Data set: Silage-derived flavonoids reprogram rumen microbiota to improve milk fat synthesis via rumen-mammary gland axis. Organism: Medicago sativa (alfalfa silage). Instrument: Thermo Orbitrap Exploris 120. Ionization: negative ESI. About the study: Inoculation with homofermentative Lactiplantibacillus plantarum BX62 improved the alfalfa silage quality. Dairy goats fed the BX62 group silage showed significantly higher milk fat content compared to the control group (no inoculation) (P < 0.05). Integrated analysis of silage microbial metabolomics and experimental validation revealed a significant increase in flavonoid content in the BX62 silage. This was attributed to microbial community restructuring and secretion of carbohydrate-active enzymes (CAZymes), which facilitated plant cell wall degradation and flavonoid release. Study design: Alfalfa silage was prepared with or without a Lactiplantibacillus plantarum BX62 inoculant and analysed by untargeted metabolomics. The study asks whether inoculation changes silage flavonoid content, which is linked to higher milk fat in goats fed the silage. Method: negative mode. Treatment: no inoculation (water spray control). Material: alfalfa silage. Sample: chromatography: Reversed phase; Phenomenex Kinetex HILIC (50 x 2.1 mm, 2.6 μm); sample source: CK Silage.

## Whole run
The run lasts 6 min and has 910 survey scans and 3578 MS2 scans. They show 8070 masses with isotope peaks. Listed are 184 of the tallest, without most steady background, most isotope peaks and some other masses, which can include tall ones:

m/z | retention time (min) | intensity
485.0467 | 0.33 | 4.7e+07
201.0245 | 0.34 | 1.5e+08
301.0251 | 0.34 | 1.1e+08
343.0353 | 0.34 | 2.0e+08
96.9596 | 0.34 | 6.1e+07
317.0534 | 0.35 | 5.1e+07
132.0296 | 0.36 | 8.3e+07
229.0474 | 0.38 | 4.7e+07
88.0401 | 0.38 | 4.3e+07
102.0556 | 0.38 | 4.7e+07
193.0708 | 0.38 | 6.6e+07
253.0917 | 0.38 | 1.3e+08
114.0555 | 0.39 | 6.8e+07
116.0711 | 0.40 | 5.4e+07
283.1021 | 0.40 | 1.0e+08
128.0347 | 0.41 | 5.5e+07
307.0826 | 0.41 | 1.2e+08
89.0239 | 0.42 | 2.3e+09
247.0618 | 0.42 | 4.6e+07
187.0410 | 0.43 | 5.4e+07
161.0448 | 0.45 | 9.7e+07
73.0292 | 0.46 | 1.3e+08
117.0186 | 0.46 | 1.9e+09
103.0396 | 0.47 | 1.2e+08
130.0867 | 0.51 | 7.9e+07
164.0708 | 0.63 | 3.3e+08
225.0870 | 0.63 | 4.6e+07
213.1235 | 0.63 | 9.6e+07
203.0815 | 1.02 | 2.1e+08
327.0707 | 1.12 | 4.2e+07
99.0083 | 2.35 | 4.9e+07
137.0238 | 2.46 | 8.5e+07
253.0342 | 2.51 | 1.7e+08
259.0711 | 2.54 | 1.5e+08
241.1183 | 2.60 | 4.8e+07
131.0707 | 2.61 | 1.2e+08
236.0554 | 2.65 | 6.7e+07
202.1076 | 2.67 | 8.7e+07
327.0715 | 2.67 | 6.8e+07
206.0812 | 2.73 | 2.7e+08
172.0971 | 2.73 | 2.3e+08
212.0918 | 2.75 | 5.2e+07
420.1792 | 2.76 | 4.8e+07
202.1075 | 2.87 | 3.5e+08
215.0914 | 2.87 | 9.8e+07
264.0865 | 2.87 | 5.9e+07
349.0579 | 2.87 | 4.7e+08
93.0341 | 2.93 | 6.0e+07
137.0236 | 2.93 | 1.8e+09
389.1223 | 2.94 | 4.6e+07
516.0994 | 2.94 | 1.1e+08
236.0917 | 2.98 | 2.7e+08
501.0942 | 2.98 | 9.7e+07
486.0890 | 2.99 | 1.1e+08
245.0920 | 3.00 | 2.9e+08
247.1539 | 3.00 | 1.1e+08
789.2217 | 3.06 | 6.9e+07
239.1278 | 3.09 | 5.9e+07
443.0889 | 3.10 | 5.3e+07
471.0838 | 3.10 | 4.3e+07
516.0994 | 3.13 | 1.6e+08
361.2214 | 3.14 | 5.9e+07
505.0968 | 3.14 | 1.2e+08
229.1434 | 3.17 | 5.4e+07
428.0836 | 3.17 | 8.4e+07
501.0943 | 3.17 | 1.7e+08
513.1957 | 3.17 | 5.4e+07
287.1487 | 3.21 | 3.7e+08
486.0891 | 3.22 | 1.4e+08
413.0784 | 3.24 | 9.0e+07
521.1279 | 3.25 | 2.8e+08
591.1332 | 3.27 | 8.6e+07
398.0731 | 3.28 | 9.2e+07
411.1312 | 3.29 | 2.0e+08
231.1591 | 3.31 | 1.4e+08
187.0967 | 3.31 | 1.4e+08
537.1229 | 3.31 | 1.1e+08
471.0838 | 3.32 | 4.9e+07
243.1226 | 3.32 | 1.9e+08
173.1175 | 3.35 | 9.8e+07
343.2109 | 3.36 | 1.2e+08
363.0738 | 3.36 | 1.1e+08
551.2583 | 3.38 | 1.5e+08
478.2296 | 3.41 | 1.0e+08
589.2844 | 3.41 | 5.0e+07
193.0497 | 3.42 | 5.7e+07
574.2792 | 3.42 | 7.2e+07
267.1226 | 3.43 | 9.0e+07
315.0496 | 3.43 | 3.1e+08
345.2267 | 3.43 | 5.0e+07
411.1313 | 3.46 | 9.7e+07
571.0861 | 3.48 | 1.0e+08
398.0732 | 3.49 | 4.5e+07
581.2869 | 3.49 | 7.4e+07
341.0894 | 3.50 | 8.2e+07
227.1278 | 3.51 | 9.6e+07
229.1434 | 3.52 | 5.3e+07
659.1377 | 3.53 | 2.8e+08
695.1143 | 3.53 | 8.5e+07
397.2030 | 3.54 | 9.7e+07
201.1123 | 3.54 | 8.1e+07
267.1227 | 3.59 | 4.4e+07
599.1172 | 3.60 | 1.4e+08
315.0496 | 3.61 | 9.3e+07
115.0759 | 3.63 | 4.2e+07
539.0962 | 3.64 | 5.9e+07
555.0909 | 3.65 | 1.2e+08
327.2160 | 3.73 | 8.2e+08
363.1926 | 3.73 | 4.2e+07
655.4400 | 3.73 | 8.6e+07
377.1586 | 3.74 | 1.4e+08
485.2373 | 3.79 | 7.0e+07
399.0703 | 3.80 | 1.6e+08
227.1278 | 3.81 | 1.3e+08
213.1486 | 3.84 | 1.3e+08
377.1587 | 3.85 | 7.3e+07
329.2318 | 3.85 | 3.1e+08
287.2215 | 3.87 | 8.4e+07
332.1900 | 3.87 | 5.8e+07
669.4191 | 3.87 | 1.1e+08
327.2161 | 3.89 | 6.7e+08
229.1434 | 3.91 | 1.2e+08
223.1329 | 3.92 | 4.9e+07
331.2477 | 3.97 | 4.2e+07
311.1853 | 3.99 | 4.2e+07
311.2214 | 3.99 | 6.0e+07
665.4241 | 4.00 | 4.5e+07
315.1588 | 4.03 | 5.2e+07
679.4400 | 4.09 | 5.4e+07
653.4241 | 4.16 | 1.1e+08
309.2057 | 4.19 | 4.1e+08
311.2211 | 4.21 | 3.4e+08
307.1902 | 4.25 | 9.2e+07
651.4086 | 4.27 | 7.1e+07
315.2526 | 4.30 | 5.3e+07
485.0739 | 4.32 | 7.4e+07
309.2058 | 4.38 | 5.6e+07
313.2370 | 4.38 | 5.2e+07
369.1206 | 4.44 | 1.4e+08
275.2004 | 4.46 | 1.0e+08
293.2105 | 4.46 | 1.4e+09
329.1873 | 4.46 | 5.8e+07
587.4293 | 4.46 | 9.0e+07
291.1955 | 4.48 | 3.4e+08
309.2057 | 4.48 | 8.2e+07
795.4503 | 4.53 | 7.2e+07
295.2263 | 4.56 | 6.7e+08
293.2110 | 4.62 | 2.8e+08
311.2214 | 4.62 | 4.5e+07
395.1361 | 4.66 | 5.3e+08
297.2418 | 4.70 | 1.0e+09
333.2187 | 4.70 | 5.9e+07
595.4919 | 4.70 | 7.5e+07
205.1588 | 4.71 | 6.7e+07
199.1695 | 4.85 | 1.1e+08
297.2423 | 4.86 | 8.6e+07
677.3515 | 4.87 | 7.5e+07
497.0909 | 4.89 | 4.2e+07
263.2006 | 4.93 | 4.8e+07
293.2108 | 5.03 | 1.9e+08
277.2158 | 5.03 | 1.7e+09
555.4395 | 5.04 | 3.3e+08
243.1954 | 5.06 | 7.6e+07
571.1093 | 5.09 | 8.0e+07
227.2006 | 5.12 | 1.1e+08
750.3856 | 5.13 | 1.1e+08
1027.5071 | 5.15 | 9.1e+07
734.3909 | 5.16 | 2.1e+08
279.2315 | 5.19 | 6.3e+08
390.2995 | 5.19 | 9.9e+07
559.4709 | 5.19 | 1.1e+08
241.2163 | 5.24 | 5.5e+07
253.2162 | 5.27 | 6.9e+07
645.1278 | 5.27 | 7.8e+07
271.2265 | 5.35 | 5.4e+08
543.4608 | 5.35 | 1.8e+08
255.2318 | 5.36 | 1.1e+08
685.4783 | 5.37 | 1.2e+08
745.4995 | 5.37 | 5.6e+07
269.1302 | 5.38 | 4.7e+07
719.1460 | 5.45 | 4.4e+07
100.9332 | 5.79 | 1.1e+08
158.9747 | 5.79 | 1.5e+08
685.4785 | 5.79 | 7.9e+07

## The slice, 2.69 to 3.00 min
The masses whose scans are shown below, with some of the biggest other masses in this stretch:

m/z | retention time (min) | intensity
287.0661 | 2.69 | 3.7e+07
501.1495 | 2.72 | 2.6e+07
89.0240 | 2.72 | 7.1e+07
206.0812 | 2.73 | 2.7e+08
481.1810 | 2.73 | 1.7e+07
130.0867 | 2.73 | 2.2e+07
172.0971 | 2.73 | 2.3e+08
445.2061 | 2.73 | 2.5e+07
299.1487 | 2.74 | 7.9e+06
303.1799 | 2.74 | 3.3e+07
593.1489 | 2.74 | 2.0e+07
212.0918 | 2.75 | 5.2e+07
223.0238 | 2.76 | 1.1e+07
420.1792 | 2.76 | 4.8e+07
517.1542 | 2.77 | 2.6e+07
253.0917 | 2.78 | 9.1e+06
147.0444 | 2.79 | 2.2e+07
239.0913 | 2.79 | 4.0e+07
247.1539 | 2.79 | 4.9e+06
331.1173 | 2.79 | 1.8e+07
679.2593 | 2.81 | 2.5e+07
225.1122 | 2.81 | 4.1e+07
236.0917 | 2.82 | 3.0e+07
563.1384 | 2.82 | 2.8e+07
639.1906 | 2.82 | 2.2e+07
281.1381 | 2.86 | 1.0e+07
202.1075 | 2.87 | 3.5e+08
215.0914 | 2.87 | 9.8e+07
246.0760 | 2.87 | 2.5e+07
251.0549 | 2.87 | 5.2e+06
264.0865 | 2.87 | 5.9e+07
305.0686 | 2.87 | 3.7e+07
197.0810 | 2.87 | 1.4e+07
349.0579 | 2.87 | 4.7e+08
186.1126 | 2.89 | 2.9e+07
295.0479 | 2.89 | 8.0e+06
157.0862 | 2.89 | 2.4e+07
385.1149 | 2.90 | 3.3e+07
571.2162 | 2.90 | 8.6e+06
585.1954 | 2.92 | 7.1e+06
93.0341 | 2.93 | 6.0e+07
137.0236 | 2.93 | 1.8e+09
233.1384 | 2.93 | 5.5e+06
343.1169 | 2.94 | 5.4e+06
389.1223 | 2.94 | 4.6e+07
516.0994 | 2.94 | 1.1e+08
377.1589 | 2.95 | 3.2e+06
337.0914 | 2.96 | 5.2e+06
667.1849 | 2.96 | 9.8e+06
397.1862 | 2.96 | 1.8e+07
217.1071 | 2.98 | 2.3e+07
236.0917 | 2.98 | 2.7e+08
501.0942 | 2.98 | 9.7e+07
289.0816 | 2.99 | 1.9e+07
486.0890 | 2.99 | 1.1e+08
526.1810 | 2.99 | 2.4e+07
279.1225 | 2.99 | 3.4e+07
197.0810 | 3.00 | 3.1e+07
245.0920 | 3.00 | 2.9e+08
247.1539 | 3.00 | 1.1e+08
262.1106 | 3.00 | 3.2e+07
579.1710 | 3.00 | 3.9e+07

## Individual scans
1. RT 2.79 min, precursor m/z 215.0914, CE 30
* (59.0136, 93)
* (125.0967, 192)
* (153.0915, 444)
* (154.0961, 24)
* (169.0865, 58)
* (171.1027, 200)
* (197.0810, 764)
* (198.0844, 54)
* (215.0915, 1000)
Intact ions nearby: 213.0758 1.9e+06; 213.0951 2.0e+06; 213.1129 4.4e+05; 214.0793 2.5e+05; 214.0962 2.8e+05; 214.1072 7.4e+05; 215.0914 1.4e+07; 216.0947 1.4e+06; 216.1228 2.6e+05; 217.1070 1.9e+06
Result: Ion formula C10H15O5-; adduct and structure open. (p = 1.00).
Peak assignments:
- 215.0915 C10H15O5- precursor
- 197.0810 C10H13O4- (H2O lost)
- 171.1027 C9H15O3- (CO2 lost)
- 169.0865 C9H13O3- (CH2O2 lost)
- 153.0915 C9H13O2- (CH2O3 lost)
- 125.0967 C8H13O- (C2H2O4 lost)
- 59.0136 C2H3O2-

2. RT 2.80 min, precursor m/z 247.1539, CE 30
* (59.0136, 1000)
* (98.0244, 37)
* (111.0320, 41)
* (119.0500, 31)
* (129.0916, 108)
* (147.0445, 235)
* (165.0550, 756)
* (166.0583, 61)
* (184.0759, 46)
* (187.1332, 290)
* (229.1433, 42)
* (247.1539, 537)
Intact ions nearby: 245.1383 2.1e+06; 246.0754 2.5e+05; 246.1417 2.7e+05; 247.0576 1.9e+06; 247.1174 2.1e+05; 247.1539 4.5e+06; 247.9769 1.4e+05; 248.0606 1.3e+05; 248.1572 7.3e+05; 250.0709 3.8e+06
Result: Ion formula C12H23O5-; adduct and structure open. (p = 0.98).
Peak assignments:
- 247.1539 C12H23O5- precursor
- 229.1433 C12H21O4- (H2O lost)
- 187.1332 C10H19O3- (C2H4O2 lost)
- 129.0916 C7H13O2-
- 59.0136 C2H3O2-

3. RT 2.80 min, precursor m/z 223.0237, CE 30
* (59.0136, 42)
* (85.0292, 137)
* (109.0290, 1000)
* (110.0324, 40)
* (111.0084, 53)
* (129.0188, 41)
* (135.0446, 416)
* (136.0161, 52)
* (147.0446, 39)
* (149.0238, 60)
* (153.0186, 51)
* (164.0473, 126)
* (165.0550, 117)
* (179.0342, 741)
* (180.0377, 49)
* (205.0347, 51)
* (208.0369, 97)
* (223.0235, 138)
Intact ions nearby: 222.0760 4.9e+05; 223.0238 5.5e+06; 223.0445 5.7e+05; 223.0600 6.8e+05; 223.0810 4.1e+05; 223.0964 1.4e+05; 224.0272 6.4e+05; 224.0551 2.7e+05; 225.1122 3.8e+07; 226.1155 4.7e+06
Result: Ion formula C10H7O6-; adduct and structure open. (p = 1.00).
Peak assignments:
- 223.0235 C10H7O6- precursor
- 179.0342 C9H7O4- (CO2 lost)
- 153.0186 C7H5O4- (C3H2O2 lost)
- 149.0238 C8H5O3- (C2H2O3 lost)
- 135.0446 C8H7O2- (C2O4 lost)
- 111.0084 C5H3O3-
- 109.0290 C6H5O2-
- 59.0136 C2H3O2-

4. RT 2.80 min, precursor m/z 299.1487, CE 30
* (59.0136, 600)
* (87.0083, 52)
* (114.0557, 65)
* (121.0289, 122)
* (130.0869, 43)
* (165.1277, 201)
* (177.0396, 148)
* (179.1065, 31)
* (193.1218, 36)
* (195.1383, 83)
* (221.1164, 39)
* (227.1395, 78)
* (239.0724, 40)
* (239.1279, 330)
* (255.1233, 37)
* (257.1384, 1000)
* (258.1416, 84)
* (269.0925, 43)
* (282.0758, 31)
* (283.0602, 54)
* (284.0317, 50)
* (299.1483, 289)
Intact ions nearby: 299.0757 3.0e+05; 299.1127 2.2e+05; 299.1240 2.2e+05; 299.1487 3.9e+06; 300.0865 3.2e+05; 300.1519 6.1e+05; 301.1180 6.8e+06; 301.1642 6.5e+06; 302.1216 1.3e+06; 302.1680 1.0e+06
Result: Ion formula C15H23O6-; adduct and structure open. (p = 1.00).
Peak assignments:
- 299.1483 C15H23O6- precursor
- 257.1384 C13H21O5- (C2H2O lost)
- 239.1279 C13H19O4- (C2H4O2 lost)
- 195.1383 C12H19O2-
- 177.0396 C6H9O6-
- 165.1277 C11H17O-
- 121.0289 C7H5O2-
- 87.0083 C3H3O3-
- 59.0136 C2H3O2-

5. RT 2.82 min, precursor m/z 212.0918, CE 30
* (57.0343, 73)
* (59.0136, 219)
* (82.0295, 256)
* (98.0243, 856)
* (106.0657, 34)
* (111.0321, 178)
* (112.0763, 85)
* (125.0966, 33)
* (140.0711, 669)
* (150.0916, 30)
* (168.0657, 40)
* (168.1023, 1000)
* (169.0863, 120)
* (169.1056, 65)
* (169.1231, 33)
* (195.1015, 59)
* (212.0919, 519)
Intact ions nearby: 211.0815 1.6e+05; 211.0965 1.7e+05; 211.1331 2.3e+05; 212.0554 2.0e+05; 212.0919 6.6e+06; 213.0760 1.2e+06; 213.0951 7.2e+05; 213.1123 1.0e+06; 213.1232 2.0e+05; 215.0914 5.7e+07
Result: Likely formula C10H15NO4 ([M-H]-, ion C10H14NO4-). (p = 0.93). Likely class: Carboxylic acids and derivatives.
Peak assignments:
- 212.0919 C10H14NO4- precursor
- 169.0863 C9H13O3- (HNCO lost)
- 168.1023 C9H14NO2- (CO2 lost)
- 140.0711 C7H10NO2- (C3H4O2 lost)
- 112.0763 C6H10NO-
- 111.0321 C5H5NO2-•
- 98.0243 C4H4NO2-
- 82.0295 C4H4NO-
- 59.0136 C2H3O2-
- 57.0343 C3H5O-

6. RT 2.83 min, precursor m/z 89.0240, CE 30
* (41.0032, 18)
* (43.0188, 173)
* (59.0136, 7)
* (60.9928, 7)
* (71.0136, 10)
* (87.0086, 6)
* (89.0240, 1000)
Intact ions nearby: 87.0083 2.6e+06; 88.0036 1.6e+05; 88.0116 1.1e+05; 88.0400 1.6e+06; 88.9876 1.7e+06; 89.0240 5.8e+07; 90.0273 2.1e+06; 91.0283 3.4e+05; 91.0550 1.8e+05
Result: Ion formula C3H5O3-; adduct and structure open. (p = 1.00).
Peak assignments:
- 89.0240 C3H5O3- precursor
- 71.0136 C3H3O2- (H2O lost)
- 60.9928 CHO3- (C2H4 lost)
- 43.0188 C2H3O- (CH2O2 lost)
- 41.0032 C2HO- (CH4O2 lost)

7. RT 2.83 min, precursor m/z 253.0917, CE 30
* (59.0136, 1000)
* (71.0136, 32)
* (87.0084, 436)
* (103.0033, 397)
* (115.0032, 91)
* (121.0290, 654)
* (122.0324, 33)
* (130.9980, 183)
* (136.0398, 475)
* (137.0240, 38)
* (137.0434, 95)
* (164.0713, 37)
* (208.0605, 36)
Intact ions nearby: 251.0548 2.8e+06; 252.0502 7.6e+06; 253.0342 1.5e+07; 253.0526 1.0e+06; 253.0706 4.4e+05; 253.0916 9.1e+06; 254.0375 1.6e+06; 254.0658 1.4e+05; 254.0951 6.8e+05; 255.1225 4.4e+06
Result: Ion formula C9H17O8-; adduct and structure open. (p = 0.99).
Peak assignments:
- 130.9980 C4H3O5-
- 121.0290 C7H5O2-
- 115.0032 C4H3O4-
- 103.0033 C3H3O4-
- 87.0084 C3H3O3-
- 59.0136 C2H3O2-

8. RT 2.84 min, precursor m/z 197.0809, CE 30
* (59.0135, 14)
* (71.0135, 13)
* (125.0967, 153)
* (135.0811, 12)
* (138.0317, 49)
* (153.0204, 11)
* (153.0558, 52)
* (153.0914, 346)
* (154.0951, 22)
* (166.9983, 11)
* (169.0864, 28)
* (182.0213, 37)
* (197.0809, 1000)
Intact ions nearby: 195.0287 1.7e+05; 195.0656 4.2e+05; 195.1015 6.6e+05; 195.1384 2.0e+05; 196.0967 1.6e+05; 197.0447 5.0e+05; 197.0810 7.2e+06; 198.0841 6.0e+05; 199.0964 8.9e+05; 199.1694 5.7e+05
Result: Elutes with scan 1, whose fragments include this mass, so it may be a piece formed before the scan. Going by this scan only: Ion formula C10H13O4-; adduct and structure open. (p = 1.00).
Peak assignments:
- 197.0809 C10H13O4- precursor
- 169.0864 C9H13O3- (CO lost)
- 153.0914 C9H13O2- (CO2 lost)
- 153.0558 C8H9O3- (C2H4O lost)
- 138.0317 C7H6O3-•
- 125.0967 C8H13O- (C2O3 lost)

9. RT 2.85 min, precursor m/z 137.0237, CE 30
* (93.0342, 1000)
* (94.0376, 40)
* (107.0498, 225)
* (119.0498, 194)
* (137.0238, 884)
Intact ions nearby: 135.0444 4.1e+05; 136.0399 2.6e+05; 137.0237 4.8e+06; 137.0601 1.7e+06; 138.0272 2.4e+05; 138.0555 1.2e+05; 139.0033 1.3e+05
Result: Likely formula C7H6O3 ([M-H]-, ion C7H5O3-). (p = 0.99).
Possible structures for C7H6O3 [M-H]- (probability):
- 0.35 Salicylic acid, O=C(O)c1ccccc1O
- 0.17 4-Hydroxybenzoic acid, O=C(O)c1ccc(O)cc1
- 0.10 3-hydroxybenzoic acid, O=C(O)c1cccc(O)c1
- 0.03 2-cyclopenta-2,4-dien-1-ylidene-2-hydroxyacetic acid, O=C(O)C(O)=C1C=CC=C1
- 0.35 something else
Peak assignments:
- 137.0238 C7H5O3- precursor
- 93.0342 C6H5O- (CO2 lost)

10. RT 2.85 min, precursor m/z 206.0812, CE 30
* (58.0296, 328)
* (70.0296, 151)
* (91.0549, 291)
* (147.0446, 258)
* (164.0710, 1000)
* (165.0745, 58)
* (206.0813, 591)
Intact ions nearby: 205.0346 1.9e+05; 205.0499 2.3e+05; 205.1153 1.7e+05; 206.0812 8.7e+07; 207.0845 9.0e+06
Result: N-acetylphenylalanine, C11H13NO3, [M-H]-, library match (level 2). SMILES CC(=O)NC(Cc1ccccc1)C(=O)O Regioisomers cannot be ruled out by MS2. (Organic acids and derivatives > Carboxylic acids and derivatives).
Peak assignments:
- 206.0813 C11H12NO3- precursor
- 164.0710 C9H10NO2- (C2H2O lost)
- 147.0446 C9H7O2- from *C(Cc1ccccc1)C(=O)O
- 91.0549 C7H7- from *Cc1ccccc1
- 70.0296 C3H4NO-
- 58.0296 C2H4NO-

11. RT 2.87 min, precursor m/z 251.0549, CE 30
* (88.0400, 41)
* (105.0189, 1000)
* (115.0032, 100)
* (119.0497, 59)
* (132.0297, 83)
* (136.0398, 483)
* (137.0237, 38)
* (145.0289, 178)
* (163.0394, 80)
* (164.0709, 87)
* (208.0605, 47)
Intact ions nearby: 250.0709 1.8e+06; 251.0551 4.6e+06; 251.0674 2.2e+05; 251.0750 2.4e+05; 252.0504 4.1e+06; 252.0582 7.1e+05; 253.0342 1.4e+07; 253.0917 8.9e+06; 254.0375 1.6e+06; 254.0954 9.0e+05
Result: Likely formula C12H12O6 ([M-H]-, ion C12H11O6-). (p = 1.00). Likely class: Cinnamic acids and derivatives.
Peak assignments:
- 163.0394 C9H7O3- (C3H4O3 lost)
- 145.0289 C9H5O2-
- 119.0497 C8H7O-
- 115.0032 C4H3O4-
- 105.0189 C3H5O4-

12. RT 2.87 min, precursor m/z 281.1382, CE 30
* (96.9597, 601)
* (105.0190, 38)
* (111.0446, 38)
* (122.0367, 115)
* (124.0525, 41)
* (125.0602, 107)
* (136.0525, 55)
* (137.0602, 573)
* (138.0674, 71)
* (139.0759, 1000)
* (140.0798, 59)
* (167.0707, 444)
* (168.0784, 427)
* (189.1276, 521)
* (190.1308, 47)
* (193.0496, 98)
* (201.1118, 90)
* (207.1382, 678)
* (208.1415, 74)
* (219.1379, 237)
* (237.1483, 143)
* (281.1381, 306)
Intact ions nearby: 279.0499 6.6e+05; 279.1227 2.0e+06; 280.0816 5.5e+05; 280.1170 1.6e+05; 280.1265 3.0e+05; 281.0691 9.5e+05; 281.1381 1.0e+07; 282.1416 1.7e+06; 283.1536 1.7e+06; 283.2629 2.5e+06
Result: Likely formula C15H22O5 ([M-H]-, ion C15H21O5-). (p = 1.00).
Possible structures for C15H22O5 [M-H]- (probability):
- 0.31 CC(C=CC1(O)C2(C)COC1(C)CC(O)C2)=CC(=O)O
- 0.69 something else
Peak assignments:
- 281.1381 C15H21O5- precursor
- 237.1483 C14H21O3- (CO2 lost)
- 219.1379 C14H19O2- (CH2O3 lost)
- 207.1382 C13H19O2- (C2H2O3 lost)
- 201.1118 C10H17O4- (C5H4O lost)
- 193.0496 C10H9O4- (C5H12O lost)
- 189.1276 C13H17O- (C2H4O4 lost)
- 168.0784 C9H12O3-•
- 167.0707 C9H11O3-
- 139.0759 C8H11O2-
- 137.0602 C8H9O2-
- 125.0602 C7H9O2-
- 122.0367 C7H6O2-•

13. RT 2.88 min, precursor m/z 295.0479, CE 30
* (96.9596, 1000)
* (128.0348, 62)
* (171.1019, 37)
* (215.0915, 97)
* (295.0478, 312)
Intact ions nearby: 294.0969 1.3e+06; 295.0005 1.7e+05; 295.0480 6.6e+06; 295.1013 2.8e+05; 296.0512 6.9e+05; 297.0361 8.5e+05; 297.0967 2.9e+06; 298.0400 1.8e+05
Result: Likely formula C10H16O8S ([M-H]-, ion C10H15O8S-). (p = 0.99).
Peak assignments:
- 295.0478 C10H15O8S- precursor
- 215.0915 C10H15O5- (SO3 lost)
- 96.9596 HO4S-

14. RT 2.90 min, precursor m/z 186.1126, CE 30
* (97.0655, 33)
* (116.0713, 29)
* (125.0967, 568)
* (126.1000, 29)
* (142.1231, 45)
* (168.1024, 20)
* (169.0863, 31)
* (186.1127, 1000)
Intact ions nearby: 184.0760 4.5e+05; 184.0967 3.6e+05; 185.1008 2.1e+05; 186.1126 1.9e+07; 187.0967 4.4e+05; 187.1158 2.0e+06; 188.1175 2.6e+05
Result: Ion formula C9H16NO3-; adduct and structure open. (p = 1.00).
Peak assignments:
- 186.1127 C9H16NO3- precursor
- 169.0863 C9H13O3- (NH3 lost)
- 142.1231 C8H16NO- (CO2 lost)
- 125.0967 C8H13O- (CH3NO2 lost)
- 116.0713 C5H10NO2- (C4H6O lost)
- 97.0655 C6H9O- (C3H7NO2 lost)

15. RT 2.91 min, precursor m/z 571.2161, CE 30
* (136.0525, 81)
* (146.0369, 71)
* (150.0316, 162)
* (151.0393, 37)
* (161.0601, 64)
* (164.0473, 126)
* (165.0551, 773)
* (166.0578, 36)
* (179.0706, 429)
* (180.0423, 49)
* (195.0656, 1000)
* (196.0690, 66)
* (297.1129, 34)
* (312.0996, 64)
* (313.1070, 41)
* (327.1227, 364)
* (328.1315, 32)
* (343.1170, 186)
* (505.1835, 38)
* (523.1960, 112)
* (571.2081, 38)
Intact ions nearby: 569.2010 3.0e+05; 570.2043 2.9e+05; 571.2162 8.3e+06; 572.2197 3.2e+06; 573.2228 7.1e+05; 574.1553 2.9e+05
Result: Likely formula C30H36O11 ([M-H]-, ion C30H35O11-). (p = 0.99).
Peak assignments:
- 523.1960 C29H31O9- (CH4O2 lost)
- 343.1170 C19H19O6-
- 327.1227 C19H19O5-
- 313.1070 C18H17O5-
- 195.0656 C10H11O4-
- 179.0706 C10H11O3-
- 165.0551 C9H9O3-
- 164.0473 C9H8O3-•
- 161.0601 C10H9O2-
- 150.0316 C8H6O3-•

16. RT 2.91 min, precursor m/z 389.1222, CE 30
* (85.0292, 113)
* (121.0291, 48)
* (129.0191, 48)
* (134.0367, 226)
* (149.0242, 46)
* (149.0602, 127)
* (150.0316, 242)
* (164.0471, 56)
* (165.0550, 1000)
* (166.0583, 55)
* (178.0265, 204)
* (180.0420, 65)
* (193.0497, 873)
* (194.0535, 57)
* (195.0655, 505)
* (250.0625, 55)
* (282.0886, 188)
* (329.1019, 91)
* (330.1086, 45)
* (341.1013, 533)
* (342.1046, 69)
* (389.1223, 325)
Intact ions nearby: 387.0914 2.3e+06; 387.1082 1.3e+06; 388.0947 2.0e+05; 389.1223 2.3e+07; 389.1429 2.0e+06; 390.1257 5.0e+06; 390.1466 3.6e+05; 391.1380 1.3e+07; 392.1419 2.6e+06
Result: Level 3: related to the [M-H]- ion of 3-methoxy-4-[2-methoxy-4-(1,2,3-trihydroxypropyl)phenoxy]benzoic acid, COc1cc(C(=O)O)ccc1Oc1ccc(C(O)C(O)CO)cc1OC, with +C2H2 (+26.0157 Da). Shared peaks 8, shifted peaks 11. So [M-H]- of C20H22O8. Reads as C2H2 more (two carbons and a double bond). Treat the relationship as a lead only.
Peak assignments:
- 389.1223 C20H21O8- precursor
- 341.1013 C19H17O6- (CH4O2 lost)
- 282.0886 C17H14O4-•
- 195.0655 C10H11O4-
- 193.0497 C10H9O4-
- 178.0265 C9H6O4-•
- 165.0550 C9H9O3-
- 150.0316 C8H6O3-•
- 149.0602 C9H9O2-
- 149.0242 C8H5O3-
- 134.0367 C8H6O2-•
- 121.0291 C7H5O2-

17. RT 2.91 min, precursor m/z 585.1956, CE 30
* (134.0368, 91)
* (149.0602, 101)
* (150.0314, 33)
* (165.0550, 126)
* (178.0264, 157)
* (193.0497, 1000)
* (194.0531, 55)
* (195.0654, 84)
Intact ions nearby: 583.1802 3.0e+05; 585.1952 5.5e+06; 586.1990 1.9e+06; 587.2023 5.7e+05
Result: Likely formula C30H34O12 ([M-H]-, ion C30H33O12-). (p = 1.00).
Possible structures for C30H34O12 [M-H]- (probability):
- 0.16 COc1cc(C(O)C(CO)Oc2ccc(C(O)C(CO)Oc3ccc(C=CC(=O)O)cc3OC)cc2OC)ccc1O (in silico)
- 0.03 COc1cc(C=CC(=O)OCC(O)C(O)c2ccc(OC(CO)C(O)c3ccc(O)c(OC)c3)c(OC)c2)ccc1O (in silico)
- 0.81 something else
Peak assignments:
- 195.0654 C10H11O4-
- 193.0497 C10H9O4-
- 178.0264 C9H6O4-•
- 165.0550 C9H9O3-
- 149.0602 C9H9O2-

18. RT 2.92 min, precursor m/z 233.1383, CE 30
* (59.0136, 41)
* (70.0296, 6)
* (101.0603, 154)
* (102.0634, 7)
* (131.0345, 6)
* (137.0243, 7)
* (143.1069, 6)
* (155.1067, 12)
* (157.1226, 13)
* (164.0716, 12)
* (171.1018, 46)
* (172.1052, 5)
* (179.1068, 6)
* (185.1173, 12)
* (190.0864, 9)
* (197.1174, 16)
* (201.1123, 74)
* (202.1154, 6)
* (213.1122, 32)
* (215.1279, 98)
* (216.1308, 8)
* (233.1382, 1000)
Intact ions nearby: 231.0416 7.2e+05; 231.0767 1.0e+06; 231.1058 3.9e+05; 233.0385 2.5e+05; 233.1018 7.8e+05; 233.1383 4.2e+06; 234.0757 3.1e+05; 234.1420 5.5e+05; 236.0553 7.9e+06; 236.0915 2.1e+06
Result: Likely formula C11H22O5 ([M-H]-, ion C11H21O5-). (p = 0.99).
Possible structures for C11H22O5 [M-H]- (probability):
- 0.44 9,10,11-trihydroxyundecanoic acid, O=C(O)CCCCCCCC(O)C(O)CO
- 0.56 something else
Peak assignments:
- 233.1382 C11H21O5- precursor
- 215.1279 C11H19O4- (H2O lost)
- 201.1123 C10H17O4- (CH4O lost)
- 197.1174 C11H17O3- (2 H2O lost)
- 185.1173 C10H17O3- (CH4O2 lost)
- 171.1018 C9H15O3- (C2H6O2 lost)
- 157.1226 C9H17O2- (C2H4O3 lost)
- 155.1067 C9H15O2- (C2H6O3 lost)
- 143.1069 C8H15O2- (C3H6O3 lost)
- 101.0603 C5H9O2-
- 59.0136 C2H3O2-

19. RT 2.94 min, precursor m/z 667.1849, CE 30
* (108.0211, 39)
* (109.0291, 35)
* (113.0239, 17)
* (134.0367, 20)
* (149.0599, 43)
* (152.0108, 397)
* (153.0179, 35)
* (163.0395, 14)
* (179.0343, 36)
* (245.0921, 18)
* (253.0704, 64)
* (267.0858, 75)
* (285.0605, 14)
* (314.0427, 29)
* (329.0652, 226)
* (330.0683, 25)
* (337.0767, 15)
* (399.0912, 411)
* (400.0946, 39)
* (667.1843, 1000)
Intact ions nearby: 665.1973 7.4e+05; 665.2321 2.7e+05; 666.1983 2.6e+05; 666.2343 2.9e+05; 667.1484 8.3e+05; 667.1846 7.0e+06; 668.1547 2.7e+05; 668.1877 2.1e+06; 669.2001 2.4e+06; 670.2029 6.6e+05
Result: Ion formula C30H35O17-; adduct and structure open. (p = 0.98).
Peak assignments:
- 667.1843 C30H35O17- precursor
- 399.0912 C17H19O11-
- 329.0652 C17H13O7-
- 267.0858 C13H15O6-
- 253.0704 C12H13O6-
- 179.0343 C9H7O4-
- 153.0179 C7H5O4-
- 152.0108 C7H4O4-•
- 149.0599 C9H9O2-
- 113.0239 C5H5O3-
- 109.0291 C6H5O2-

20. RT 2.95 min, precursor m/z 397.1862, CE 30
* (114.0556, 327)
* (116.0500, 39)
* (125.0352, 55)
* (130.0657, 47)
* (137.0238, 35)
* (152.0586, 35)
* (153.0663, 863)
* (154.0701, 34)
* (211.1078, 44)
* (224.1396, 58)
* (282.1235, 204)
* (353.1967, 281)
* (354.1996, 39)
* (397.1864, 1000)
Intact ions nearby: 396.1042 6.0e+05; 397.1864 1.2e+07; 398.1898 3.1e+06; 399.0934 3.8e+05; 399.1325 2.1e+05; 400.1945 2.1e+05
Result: Ion formula C21H25N4O4-; adduct and structure open. (p = 1.00). Likely class: Polypeptides.
Peak assignments:
- 397.1864 C21H25N4O4- precursor
- 353.1967 C20H25N4O2- (CO2 lost)
- 282.1235 C16H16N3O2-
- 224.1396 C11H18N3O2-
- 211.1078 C10H15N2O3-
- 153.0663 C7H9N2O2-
- 137.0238 C7H5O3-
- 130.0657 C9H8N-
- 125.0352 C5H5N2O2-
- 116.0500 C8H6N-
- 114.0556 C5H8NO2-

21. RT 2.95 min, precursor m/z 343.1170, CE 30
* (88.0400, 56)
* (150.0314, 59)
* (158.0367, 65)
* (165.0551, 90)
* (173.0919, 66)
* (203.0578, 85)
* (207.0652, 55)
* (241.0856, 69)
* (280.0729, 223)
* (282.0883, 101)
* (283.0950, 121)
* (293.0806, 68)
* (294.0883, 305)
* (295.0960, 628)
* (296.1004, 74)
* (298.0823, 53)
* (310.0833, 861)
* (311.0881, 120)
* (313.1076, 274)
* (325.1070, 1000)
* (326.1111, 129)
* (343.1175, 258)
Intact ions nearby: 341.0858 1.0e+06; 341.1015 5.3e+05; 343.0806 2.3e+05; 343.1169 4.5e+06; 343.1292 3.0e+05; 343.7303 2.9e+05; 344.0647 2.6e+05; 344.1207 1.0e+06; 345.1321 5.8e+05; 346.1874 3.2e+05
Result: Ion formula C19H19O6-; adduct and structure open. (p = 1.00).
Peak assignments:
- 343.1175 C19H19O6- precursor
- 325.1070 C19H17O5- (H2O lost)
- 313.1076 C18H17O5- (CH2O lost)
- 310.0833 C18H14O5-•
- 295.0960 C18H15O4- (CH4O2 lost)
- 294.0883 C18H14O4-•
- 293.0806 C18H13O4-
- 282.0883 C17H14O4-•
- 280.0729 C17H12O4-•
- 241.0856 C15H13O3-
- 207.0652 C11H11O4-
- 165.0551 C9H9O3-

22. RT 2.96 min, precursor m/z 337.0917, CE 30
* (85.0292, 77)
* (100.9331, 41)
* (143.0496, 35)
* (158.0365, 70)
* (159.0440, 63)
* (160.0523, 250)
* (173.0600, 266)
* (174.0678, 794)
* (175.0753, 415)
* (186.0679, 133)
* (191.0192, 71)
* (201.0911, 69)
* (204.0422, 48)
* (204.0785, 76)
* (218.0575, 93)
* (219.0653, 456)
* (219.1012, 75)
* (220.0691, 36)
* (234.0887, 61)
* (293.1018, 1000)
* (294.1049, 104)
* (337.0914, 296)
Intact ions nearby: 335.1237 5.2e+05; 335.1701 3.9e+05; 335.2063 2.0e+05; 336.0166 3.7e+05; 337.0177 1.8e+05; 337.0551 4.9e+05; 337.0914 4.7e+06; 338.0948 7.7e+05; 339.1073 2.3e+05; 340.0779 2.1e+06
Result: Likely formula C16H18O8 ([M-H]-, ion C16H17O8-). (p = 0.98).
Peak assignments:
- 337.0914 C16H17O8- precursor
- 293.1018 C15H17O6- (CO2 lost)
- 219.1012 C13H15O3-
- 219.0653 C12H11O4-
- 201.0911 C13H13O2-
- 191.0192 C6H7O7-
- 186.0679 C12H10O2-•
- 175.0753 C11H11O2-
- 174.0678 C11H10O2-•
- 173.0600 C11H9O2-
- 160.0523 C10H8O2-•
- 159.0440 C10H7O2-
- 85.0292 C4H5O2-

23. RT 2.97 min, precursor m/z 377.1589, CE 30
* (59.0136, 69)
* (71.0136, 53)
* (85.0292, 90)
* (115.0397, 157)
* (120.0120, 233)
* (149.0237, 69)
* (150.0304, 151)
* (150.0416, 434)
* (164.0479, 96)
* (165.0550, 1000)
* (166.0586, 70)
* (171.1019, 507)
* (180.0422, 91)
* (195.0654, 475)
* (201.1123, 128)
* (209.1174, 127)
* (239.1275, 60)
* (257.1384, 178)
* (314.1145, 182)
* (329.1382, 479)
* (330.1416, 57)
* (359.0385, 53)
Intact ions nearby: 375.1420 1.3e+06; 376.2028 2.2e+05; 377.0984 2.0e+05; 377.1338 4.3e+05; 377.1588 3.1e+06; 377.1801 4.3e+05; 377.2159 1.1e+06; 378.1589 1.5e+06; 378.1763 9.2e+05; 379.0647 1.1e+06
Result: Tentatively 4,7,9,9'-Tetrahydroxy-3,3'-dimethoxy-8-O-4'-neolignan, COc1cc(C(O)C(CO)Oc2ccc(CCCO)cc2OC)ccc1O (C20H26O7, [M-H]-). (p = 0.65).
Possible structures for C20H26O7 [M-H]- (probability):
- 0.65 4,7,9,9'-Tetrahydroxy-3,3'-dimethoxy-8-O-4'-neolignan, COc1cc(C(O)C(CO)Oc2ccc(CCCO)cc2OC)ccc1O
- 0.35 something else
Peak assignments:
- 329.1382 C19H21O5- (CH4O2 lost)
- 314.1145 C18H18O5-•
- 257.1384 C13H21O5-
- 239.1275 C13H19O4-
- 209.1174 C12H17O3-
- 201.1123 C10H17O4-
- 195.0654 C10H11O4-
- 171.1019 C9H15O3-
- 165.0550 C9H9O3-
- 149.0237 C8H5O3-
- 115.0397 C5H7O3-
- 85.0292 C4H5O2-
- 71.0136 C3H3O2-
- 59.0136 C2H3O2-

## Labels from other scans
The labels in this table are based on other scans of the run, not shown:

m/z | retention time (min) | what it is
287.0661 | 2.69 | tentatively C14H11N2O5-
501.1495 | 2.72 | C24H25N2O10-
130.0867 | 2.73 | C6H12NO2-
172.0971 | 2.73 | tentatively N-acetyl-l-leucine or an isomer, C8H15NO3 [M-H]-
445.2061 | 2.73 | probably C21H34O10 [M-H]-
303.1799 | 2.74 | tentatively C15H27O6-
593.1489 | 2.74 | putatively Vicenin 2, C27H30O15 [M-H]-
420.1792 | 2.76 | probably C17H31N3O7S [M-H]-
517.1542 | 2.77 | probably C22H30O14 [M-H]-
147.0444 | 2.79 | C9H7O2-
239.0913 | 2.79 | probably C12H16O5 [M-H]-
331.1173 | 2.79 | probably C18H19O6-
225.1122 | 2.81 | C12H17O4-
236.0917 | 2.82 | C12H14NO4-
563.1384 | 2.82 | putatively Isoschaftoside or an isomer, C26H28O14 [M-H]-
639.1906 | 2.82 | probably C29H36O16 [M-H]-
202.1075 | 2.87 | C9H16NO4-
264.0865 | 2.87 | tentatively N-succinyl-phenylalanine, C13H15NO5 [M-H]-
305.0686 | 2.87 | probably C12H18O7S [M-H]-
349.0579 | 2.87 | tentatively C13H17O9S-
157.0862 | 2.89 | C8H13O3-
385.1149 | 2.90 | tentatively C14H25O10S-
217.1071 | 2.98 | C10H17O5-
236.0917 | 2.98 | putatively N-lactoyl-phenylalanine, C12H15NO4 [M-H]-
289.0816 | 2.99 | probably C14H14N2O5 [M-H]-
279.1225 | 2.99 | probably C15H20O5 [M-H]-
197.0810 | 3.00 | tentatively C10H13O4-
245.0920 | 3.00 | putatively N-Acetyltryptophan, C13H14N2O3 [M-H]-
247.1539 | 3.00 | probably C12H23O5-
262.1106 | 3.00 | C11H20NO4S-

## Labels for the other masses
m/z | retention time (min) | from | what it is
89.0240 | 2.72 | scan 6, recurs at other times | C3H5O3- (perhaps background, or a peak's tail)
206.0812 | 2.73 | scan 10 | putatively N-acetylphenylalanine, C11H13NO3 [M-H]-
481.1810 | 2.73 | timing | probably [M+Cl]- of the molecule that gives 445.2061 (C21H34O10)
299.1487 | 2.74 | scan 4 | C15H23O6-
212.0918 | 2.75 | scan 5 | probably C10H15NO4 [M-H]-
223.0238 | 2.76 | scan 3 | C10H7O6-
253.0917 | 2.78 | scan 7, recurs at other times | C9H17O8- (perhaps background, or a peak's tail)
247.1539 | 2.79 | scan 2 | C12H23O5-
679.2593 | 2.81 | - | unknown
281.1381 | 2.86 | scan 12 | probably C15H22O5 [M-H]-
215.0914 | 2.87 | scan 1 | C10H15O5-
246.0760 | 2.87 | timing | probably [M-H-H2O]- of the molecule that gives 264.0865 (tentatively N-succinyl-phenylalanine)
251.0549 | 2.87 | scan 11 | probably C12H12O6 [M-H]-
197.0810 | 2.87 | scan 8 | C10H13O4-
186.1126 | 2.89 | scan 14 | C9H16NO3-
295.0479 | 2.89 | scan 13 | probably C10H16O8S [M-H]-
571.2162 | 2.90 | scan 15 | probably C30H36O11 [M-H]-
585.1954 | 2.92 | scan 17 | probably C30H34O12 [M-H]-
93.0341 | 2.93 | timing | probably an in-source fragment of the molecule that gives 137.0236 (C7H6O3)
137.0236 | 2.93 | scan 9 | probably C7H6O3 [M-H]-
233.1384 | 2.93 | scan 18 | probably C11H22O5 [M-H]-
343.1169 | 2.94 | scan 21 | C19H19O6-
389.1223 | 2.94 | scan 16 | probably C20H22O8 [M-H]-
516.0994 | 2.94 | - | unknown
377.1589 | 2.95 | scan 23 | tentatively 4,7,9,9'-Tetrahydroxy-3,3'-dimethoxy-8-O-4'-neolignan, C20H26O7 [M-H]-
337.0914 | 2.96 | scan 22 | probably C16H18O8 [M-H]-
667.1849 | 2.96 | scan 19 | C30H35O17-
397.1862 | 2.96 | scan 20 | C21H25N4O4-
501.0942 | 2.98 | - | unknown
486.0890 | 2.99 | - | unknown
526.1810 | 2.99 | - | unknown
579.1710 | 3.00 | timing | probably [2M-H]- of the molecule that gives 289.0816 (C14H14N2O5)

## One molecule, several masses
- At 2.73 min, 2 masses probably come from one molecule, C21H34O10: 445.2061 [M-H]- and 481.1810 [M+Cl]-.
- At 2.87 min, 2 masses probably come from one molecule, tentatively N-succinyl-phenylalanine (C13H15NO5): 264.0865 [M-H]- and 246.0760 [M-H-H2O]-.
- At 2.93 min, 2 masses probably come from one molecule, C7H6O3: 137.0236 [M-H]- and 93.0341 fragment.
- At 2.99 min, 2 masses probably come from one molecule, C14H14N2O5: 289.0816 [M-H]- and 579.1710 [2M-H]-.